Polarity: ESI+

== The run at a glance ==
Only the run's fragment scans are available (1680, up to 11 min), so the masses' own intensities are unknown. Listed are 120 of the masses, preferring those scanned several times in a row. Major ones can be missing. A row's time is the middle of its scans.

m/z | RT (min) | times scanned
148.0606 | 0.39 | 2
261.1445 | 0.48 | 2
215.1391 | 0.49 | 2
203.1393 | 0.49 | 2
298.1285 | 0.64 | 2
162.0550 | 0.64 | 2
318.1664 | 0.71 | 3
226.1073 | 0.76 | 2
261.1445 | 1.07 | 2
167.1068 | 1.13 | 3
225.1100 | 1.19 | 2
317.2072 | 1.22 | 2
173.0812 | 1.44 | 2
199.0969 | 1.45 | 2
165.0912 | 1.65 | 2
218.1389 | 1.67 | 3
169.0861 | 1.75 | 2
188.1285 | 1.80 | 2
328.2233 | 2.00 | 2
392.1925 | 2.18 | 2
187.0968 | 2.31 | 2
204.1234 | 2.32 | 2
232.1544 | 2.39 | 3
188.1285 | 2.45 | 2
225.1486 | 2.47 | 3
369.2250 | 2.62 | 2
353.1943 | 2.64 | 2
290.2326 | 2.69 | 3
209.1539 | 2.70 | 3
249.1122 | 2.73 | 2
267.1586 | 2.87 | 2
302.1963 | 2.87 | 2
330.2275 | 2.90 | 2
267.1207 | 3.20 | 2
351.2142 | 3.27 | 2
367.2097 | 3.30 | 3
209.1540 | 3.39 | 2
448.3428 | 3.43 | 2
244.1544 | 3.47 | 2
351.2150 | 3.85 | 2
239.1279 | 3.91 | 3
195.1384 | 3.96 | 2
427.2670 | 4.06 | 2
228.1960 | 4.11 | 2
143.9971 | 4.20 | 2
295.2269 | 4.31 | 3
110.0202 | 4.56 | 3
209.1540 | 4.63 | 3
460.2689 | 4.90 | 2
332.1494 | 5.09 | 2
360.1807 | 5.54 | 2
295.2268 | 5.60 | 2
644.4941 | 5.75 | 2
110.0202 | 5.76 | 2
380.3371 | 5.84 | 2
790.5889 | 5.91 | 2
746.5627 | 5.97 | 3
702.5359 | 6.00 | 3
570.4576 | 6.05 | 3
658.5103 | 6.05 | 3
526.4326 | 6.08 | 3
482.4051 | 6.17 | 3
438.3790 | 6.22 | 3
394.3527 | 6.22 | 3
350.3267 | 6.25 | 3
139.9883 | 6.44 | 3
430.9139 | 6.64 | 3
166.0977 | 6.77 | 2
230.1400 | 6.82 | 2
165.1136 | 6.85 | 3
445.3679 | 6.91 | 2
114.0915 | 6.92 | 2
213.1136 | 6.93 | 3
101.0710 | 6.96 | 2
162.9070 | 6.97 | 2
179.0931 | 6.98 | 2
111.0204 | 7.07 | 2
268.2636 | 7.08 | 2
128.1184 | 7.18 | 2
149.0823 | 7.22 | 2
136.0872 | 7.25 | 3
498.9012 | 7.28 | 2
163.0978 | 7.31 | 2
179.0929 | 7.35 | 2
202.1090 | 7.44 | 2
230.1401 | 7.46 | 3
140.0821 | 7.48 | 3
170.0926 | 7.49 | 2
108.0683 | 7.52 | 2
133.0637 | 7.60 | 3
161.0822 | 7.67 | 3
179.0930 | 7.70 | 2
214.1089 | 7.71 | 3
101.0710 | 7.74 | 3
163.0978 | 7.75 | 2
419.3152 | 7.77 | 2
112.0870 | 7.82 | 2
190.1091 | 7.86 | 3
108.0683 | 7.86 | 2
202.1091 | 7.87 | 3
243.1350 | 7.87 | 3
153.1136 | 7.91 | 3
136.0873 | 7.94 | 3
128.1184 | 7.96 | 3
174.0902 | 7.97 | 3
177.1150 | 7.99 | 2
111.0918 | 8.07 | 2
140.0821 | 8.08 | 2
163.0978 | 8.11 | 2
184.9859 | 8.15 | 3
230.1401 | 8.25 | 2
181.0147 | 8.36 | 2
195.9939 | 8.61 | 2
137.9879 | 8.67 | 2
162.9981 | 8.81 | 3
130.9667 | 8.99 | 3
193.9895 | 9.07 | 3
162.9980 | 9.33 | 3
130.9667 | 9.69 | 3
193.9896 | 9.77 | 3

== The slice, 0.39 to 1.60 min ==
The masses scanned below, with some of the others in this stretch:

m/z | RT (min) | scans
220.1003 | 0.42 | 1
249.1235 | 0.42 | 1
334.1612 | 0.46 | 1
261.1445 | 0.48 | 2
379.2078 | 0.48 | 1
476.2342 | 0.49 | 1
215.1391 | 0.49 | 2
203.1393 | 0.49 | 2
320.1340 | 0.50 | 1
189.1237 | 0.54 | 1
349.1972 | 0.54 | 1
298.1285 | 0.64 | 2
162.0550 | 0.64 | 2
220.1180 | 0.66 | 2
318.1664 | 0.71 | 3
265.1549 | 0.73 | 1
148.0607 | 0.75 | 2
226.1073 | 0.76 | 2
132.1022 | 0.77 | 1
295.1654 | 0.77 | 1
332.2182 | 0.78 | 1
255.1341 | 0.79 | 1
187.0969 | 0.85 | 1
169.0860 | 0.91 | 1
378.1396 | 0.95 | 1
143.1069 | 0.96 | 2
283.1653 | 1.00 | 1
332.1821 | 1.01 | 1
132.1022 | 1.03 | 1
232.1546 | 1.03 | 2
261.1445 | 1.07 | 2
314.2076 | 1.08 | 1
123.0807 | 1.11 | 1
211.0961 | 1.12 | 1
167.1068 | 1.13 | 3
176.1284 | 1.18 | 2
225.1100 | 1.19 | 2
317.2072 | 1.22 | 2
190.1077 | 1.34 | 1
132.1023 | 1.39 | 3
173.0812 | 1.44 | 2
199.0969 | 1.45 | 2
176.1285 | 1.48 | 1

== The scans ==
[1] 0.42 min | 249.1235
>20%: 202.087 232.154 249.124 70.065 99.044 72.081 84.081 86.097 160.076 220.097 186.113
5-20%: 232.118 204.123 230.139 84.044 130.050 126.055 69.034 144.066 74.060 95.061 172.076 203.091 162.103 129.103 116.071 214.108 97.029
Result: Tentative composition C13H17N2O3+. This ion alone may not settle the call. (p = 0.83).
Peak assignments: 249.124 C13H17N2O3+ (precursor) | 220.097 C12H14NO3+ | 202.087 C12H12NO2+ | 172.076 C11H10NO+ | 160.076 C10H10NO+ | 144.066 C6H10NO3+ | 130.050 C5H8NO3+ | 129.103 C6H13N2O+ | 126.055 C6H8NO2+ | 116.071 C5H10NO2+ | 99.044 C5H7O2+ | 97.029 C5H5O2+ | 95.061 C5H7N2+ | 86.097 C5H12N+ | 84.081 C5H10N+ | 84.044 C4H6NO+ | 74.060 C3H8NO+ | 72.081 C4H10N+ | 70.065 C4H8N+ | 69.034 C4H5O+

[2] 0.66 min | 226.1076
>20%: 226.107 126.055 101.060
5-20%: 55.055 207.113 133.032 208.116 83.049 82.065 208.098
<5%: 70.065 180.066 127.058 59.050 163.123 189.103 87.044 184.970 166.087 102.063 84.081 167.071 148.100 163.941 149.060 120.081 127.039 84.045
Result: C11H16NO4+; most likely C11H15NO4 as [M+H]+. No structure assigned. (p = 0.90).
Ranked candidates for C11H15NO4 [M+H]+: 5-(3-hydroxy-2-methyl-4-oxo-1-pyridinyl)pentanoic acid, Cc1c(O)c(=O)ccn1CCCCC(=O)O: 17% | Cc1cc(O)cc(=O)n1CCCCC(=O)O (in silico): 6% | other: 77%
Peak assignments: 226.107 C11H16NO4+ (precursor) | 208.098 C11H14NO3+ | 180.066 C9H10NO3+ | 126.055 C6H8NO2+ | 101.060 C5H9O2+ | 87.044 C4H7O2+ | 83.049 C5H7O+ | 82.065 C5H8N+ | 70.065 C4H8N+ | 59.050 C3H7O+ | 55.055 C4H7+

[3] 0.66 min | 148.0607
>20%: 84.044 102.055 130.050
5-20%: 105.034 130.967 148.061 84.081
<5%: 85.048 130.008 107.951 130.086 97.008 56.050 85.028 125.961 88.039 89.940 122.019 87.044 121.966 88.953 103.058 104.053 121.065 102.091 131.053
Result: Putatively glutamic acid (C5H9NO4, [M+H]+): NC(CCC(=O)O)C(=O)O A positional isomer or stereoisomer could give the same spectrum. Class: Carboxylic acids and derivatives.
Peak assignments: 148.061 C5H10NO4+ (precursor) | 130.050 C5H8NO3+ | 102.055 C4H8NO2+ | 85.028 C4H5O2+ | 84.044 C4H6NO+ | 56.050 C3H6N+

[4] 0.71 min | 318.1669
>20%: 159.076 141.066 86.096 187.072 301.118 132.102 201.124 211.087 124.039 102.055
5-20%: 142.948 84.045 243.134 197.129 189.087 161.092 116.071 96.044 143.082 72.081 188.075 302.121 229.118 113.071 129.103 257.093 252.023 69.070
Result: C13H24N3O6+; most likely C13H23N3O6 as [M+H]+. No structure assigned. (p = 0.97). Likely class: Carboxylic acids and derivatives.
Ranked candidates for C13H23N3O6 [M+H]+: Gly-Glu-Ile, CCC(C)C(NC(=O)C(CCC(=O)O)NC(=O)CN)C(=O)O: 10% | Gly-Glu-Leu, CC(C)CC(NC(=O)C(CCC(=O)O)NC(=O)CN)C(=O)O: 9% | other: 81%
Peak assignments: 243.134 C11H19N2O4+ | 229.118 C10H17N2O4+ | 201.124 C9H17N2O3+ | 197.129 C10H17N2O2+ | 189.087 C7H13N2O4+ | 187.072 C7H11N2O4+ | 161.092 C6H13N2O3+ | 159.076 C6H11N2O3+ | 143.082 C6H11N2O2+ | 141.066 C6H9N2O2+ | 132.102 C6H14NO2+ | 129.103 C6H13N2O+ | 124.039 C6H6NO2+ | 116.071 C5H10NO2+ | 113.071 C5H9N2O+ | 102.055 C4H8NO2+ | 96.044 C5H6NO+ | 86.096 C5H12N+ | 84.045 C4H6NO+ | 72.081 C4H10N+ | 69.070 C5H9+

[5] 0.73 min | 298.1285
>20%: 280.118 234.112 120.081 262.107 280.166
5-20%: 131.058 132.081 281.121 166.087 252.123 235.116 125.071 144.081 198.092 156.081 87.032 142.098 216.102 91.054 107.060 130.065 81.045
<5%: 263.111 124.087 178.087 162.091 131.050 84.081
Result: C14H20NO6+; most likely C14H19NO6 as [M+H]+. No structure assigned. (p = 0.95). Likely class: Carboxylic acids and derivatives.
Ranked candidates for C14H19NO6 [M+H]+: O=C(O)C(Cc1ccccc1)NCC1(O)OCC(O)C1O: 24% | O=C(O)C(Cc1ccccc1)NCC(=O)C(O)C(O)CO: 19% | other: 57%
Peak assignments: 280.118 C14H18NO5+ | 262.107 C14H16NO4+ | 252.123 C13H18NO4+ | 234.112 C13H16NO3+ | 216.102 C13H14NO2+ | 198.092 C13H12NO+ | 178.087 C10H12NO2+ | 166.087 C9H12NO2+ | 162.091 C10H12NO+ | 156.081 C11H10N+ | 144.081 C10H10N+ | 132.081 C9H10N+ | 131.050 C9H7O+ | 130.065 C9H8N+ | 120.081 C8H10N+ | 91.054 C7H7+

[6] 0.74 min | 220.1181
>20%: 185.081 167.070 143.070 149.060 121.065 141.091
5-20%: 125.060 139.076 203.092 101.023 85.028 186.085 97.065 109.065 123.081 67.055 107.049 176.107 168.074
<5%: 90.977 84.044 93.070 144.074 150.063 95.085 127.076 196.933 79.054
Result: Ion formula C9H18NO5+; adduct and structure open. (p = 1.00).
Peak assignments: 203.092 C9H15O5+ | 185.081 C9H13O4+ | 167.070 C9H11O3+ | 149.060 C9H9O2+ | 143.070 C7H11O3+ | 141.091 C8H13O2+ | 139.076 C8H11O2+ | 125.060 C7H9O2+ | 123.081 C8H11O+ | 121.065 C8H9O+ | 109.065 C7H9O+ | 107.049 C7H7O+ | 101.023 C4H5O3+ | 97.065 C6H9O+ | 85.028 C4H5O2+ | 67.055 C5H7+

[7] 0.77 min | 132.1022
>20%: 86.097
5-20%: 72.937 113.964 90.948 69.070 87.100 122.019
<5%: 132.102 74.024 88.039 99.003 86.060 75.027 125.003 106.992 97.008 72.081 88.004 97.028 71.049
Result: Ion formula C6H14NO2+; adduct and structure open. (p = 1.00). Likely class: Carboxylic acids and derivatives. May be an in-source fragment.
Peak assignments: 132.102 C6H14NO2+ (precursor) | 86.097 C5H12N+ | 69.070 C5H9+

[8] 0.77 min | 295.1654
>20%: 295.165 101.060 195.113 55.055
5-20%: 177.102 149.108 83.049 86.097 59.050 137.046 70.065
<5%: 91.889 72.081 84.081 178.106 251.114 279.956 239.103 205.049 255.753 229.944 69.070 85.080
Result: Ion formula C15H23N2O4+; adduct and structure open. (p = 0.95).
Peak assignments: 295.165 C15H23N2O4+ (precursor) | 239.103 C11H15N2O4+ | 195.113 C10H15N2O2+ | 177.102 C10H13N2O+ | 149.108 C9H13N2+ | 101.060 C5H9O2+ | 86.097 C5H12N+ | 84.081 C5H10N+ | 83.049 C5H7O+ | 72.081 C4H10N+ | 70.065 C4H8N+ | 69.070 C5H9+ | 59.050 C3H7O+ | 55.055 C4H7+

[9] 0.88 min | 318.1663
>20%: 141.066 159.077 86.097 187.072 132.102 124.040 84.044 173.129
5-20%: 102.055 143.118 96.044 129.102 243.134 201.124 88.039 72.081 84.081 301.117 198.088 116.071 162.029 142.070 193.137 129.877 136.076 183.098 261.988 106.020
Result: C13H24N3O6+; most likely C13H23N3O6 as [M+H]+. No structure assigned. (p = 0.96).
Peak assignments: 243.134 C11H19N2O4+ | 201.124 C9H17N2O3+ | 198.088 C8H12N3O3+ | 187.072 C7H11N2O4+ | 183.098 C5H15N2O5+ | 173.129 C8H17N2O2+ | 159.077 C6H11N2O3+ | 143.118 C7H15N2O+ | 141.066 C6H9N2O2+ | 136.076 C8H10NO+ | 132.102 C6H14NO2+ | 129.102 C6H13N2O+ | 124.040 C6H6NO2+ | 116.071 C5H10NO2+ | 102.055 C4H8NO2+ | 96.044 C5H6NO+ | 88.039 C3H6NO2+ | 86.097 C5H12N+ | 84.081 C5H10N+ | 84.044 C4H6NO+ | 72.081 C4H10N+

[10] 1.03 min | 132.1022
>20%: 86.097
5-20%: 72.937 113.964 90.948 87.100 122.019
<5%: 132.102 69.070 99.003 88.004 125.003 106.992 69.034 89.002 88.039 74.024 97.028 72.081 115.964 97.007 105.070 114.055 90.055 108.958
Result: C6H14NO2+; most likely C6H13NO2 as [M+H]+. No structure assigned. (p = 0.99). Likely class: Carboxylic acids and derivatives.
Ranked candidates for C6H13NO2 [M+H]+: Leucine, CC(C)CC(N)C(=O)O: 23% | Isoleucine, CCC(C)C(N)C(=O)O: 12% | Norleucine, CCCCC(N)C(=O)O: 5% | other: 60%
Peak assignments: 132.102 C6H14NO2+ (precursor) | 86.097 C5H12N+ | 69.070 C5H9+

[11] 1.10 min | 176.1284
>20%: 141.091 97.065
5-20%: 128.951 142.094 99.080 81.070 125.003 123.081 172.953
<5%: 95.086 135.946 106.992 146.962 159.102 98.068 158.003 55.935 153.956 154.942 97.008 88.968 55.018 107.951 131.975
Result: C8H18NO3+; most likely C8H14O3 as [M+NH4]+. No structure assigned. (p = 0.97).
Ranked candidates for C8H14O3 [M+NH4]+: 5-ethyl-5-[(1R)-1-hydroxyethyl]oxolan-2-one, CCC1(C(C)O)CCC(=O)O1: 5% | 4-ethyl-5-oxohexanoic acid, CCC(CCC(=O)O)C(C)=O: 5% | 6-(1-hydroxyethyl)-5-methyloxan-2-one, CC(O)C1OC(=O)CCC1C: 4% | other: 86%
Peak assignments: 159.102 C8H15O3+ | 141.091 C8H13O2+ | 123.081 C8H11O+ | 99.080 C6H11O+ | 97.065 C6H9O+ | 95.086 C7H11+ | 81.070 C6H9+

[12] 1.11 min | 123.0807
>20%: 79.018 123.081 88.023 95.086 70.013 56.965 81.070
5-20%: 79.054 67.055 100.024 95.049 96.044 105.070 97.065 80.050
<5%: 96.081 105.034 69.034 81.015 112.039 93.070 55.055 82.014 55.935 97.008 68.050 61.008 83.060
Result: C8H11O+; most likely C8H10O as [M+H]+. No structure assigned. (p = 0.95).
Peak assignments: 123.081 C8H11O+ (precursor) | 105.070 C8H9+ | 97.065 C6H9O+ | 95.086 C7H11+ | 95.049 C6H7O+ | 93.070 C7H9+ | 81.070 C6H9+ | 79.054 C6H7+ | 79.018 C5H3O+ | 69.034 C4H5O+ | 67.055 C5H7+

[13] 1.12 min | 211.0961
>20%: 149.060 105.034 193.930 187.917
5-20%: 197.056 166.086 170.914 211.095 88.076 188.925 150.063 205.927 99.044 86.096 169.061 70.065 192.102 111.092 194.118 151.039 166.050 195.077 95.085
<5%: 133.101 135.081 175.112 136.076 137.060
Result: C11H15O4+; most likely C11H14O4 as [M+H]+. No structure assigned. (p = 0.90). Likely class: Benzene and substituted derivatives.
Ranked candidates for C11H14O4 [M+H]+: 2-(2-Hydroxyethoxy)ethyl benzoate, O=C(OCCOCCO)c1ccccc1: 52% | other: 48%
Peak assignments: 211.095 C11H15O4+ (precursor) | 151.039 C8H7O3+ | 149.060 C9H9O2+ | 137.060 C8H9O2+ | 135.081 C9H11O+ | 133.101 C10H13+ | 105.034 C7H5O+ | 99.044 C5H7O2+ | 95.085 C7H11+

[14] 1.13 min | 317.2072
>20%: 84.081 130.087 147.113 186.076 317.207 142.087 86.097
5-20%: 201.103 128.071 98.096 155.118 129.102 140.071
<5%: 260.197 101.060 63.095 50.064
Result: C15H29N2O5+; most likely C15H28N2O5 as [M+H]+. No structure assigned. (p = 0.84). Likely class: Carboxylic acids and derivatives.
Ranked candidates for C15H28N2O5 [M+H]+: 9-[[(5S)-5-amino-5-carboxypentyl]amino]-9-oxononanoic acid, NC(CCCCNC(=O)CCCCCCCC(=O)O)C(=O)O: 10% | 9-[[(1S)-5-amino-1-carboxypentyl]amino]-9-oxononanoic acid, NCCCCC(NC(=O)CCCCCCCC(=O)O)C(=O)O (in silico): 8% | other: 82%
Peak assignments: 317.207 C15H29N2O5+ (precursor) | 201.103 C12H13N2O+ | 186.076 C8H12NO4+ | 155.118 C8H15N2O+ | 147.113 C6H15N2O2+ | 142.087 C7H12NO2+ | 140.071 C7H10NO2+ | 130.087 C6H12NO2+ | 129.102 C6H13N2O+ | 128.071 C6H10NO2+ | 101.060 C5H9O2+ | 98.096 C6H12N+ | 86.097 C5H12N+ | 84.081 C5H10N+

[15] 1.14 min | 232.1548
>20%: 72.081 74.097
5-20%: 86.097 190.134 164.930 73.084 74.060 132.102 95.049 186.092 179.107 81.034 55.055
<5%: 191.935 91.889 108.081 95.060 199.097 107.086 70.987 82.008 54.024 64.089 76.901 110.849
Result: Ion formula C11H22NO4+; adduct and structure open. (p = 1.00). Likely class: Carboxylic acids and derivatives.
Peak assignments: 179.107 C11H15O2+ | 132.102 C6H14NO2+ | 108.081 C7H10N+ | 95.049 C6H7O+ | 86.097 C5H12N+ | 81.034 C5H5O+ | 74.097 C4H12N+ | 74.060 C3H8NO+ | 72.081 C4H10N+ | 55.055 C4H7+

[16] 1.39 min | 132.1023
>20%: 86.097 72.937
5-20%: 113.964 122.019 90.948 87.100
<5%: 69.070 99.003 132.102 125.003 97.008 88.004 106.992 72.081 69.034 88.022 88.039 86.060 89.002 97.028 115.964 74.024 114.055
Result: C6H14NO2+; most likely C6H13NO2 as [M+H]+. No structure assigned. (p = 0.99). Likely class: Carboxylic acids and derivatives.
Ranked candidates for C6H13NO2 [M+H]+: Leucine, CC(C)CC(N)C(=O)O: 23% | Isoleucine, CCC(C)C(N)C(=O)O: 12% | Norleucine, CCCCC(N)C(=O)O: 5% | other: 60%
Peak assignments: 132.102 C6H14NO2+ (precursor) | 86.097 C5H12N+ | 69.070 C5H9+

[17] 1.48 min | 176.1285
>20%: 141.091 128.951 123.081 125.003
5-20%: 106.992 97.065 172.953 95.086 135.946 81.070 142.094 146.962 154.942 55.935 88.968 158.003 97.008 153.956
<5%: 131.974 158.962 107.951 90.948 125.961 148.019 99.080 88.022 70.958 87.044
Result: C8H18NO3+; most likely C8H14O3 as [M+NH4]+. No structure assigned. (p = 0.93).
Ranked candidates for C8H14O3 [M+NH4]+: 5-ethyl-5-[(1R)-1-hydroxyethyl]oxolan-2-one, CCC1(C(C)O)CCC(=O)O1: 5% | 4-ethyl-5-oxohexanoic acid, CCC(CCC(=O)O)C(C)=O: 5% | 6-(1-hydroxyethyl)-5-methyloxan-2-one, CC(O)C1OC(=O)CCC1C: 4% | other: 86%
Peak assignments: 141.091 C8H13O2+ | 123.081 C8H11O+ | 97.065 C6H9O+ | 95.086 C7H11+ | 81.070 C6H9+

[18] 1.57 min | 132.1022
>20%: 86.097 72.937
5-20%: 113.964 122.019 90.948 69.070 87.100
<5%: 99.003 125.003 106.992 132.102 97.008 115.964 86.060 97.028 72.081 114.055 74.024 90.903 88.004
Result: C6H14NO2+; most likely C6H13NO2 as [M+H]+. No structure assigned. (p = 0.99). Likely class: Carboxylic acids and derivatives.
Ranked candidates for C6H13NO2 [M+H]+: Leucine, CC(C)CC(N)C(=O)O: 23% | Isoleucine, CCC(C)C(N)C(=O)O: 12% | Norleucine, CCCCC(N)C(=O)O: 5% | other: 60%
Peak assignments: 132.102 C6H14NO2+ (precursor) | 86.097 C5H12N+ | 69.070 C5H9+

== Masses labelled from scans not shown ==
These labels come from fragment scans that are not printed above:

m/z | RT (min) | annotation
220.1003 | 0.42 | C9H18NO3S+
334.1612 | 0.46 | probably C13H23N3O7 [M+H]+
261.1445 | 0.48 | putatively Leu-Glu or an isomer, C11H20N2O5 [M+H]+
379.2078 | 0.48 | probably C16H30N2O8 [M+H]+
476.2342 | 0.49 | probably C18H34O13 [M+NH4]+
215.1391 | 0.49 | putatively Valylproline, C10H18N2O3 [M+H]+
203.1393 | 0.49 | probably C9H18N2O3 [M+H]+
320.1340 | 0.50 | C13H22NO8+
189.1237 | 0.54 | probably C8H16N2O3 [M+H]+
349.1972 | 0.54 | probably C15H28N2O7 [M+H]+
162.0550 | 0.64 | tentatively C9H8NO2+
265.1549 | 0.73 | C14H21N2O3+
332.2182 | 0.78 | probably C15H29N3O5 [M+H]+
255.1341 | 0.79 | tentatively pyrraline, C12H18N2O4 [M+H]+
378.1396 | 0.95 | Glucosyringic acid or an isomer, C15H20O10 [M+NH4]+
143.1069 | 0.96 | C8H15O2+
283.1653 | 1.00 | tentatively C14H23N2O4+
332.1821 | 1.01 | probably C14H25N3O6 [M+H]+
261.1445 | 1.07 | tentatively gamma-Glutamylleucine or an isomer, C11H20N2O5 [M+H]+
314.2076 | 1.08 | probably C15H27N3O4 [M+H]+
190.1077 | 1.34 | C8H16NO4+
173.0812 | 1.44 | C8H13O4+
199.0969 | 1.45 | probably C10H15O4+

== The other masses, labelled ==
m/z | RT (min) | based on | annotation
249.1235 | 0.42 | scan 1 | tentatively C13H17N2O3+
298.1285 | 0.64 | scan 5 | probably C14H19NO6 [M+H]+
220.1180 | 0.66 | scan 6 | C9H18NO5+
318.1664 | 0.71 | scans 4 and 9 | probably C13H23N3O6 [M+H]+
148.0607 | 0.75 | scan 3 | putatively glutamic acid, C5H9NO4 [M+H]+
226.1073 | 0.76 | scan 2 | probably C11H15NO4 [M+H]+
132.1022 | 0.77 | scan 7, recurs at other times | C6H14NO2+ (perhaps background, or a peak's tail)
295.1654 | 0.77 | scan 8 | C15H23N2O4+
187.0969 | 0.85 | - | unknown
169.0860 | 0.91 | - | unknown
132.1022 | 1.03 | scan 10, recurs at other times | probably C6H13NO2 [M+H]+ (perhaps background, or a peak's tail)
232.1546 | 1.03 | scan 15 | C11H22NO4+
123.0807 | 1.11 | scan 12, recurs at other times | probably C8H10O [M+H]+ (perhaps background, or a peak's tail)
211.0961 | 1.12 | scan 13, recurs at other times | probably C11H14O4 [M+H]+ (perhaps background, or a peak's tail)
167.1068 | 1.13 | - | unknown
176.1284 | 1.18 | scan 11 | probably C8H14O3 [M+NH4]+
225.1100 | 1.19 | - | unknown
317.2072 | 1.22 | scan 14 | probably C15H28N2O5 [M+H]+
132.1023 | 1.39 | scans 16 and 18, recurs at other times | probably C6H13NO2 [M+H]+ (perhaps background, or a peak's tail)
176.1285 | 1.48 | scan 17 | probably C8H14O3 [M+NH4]+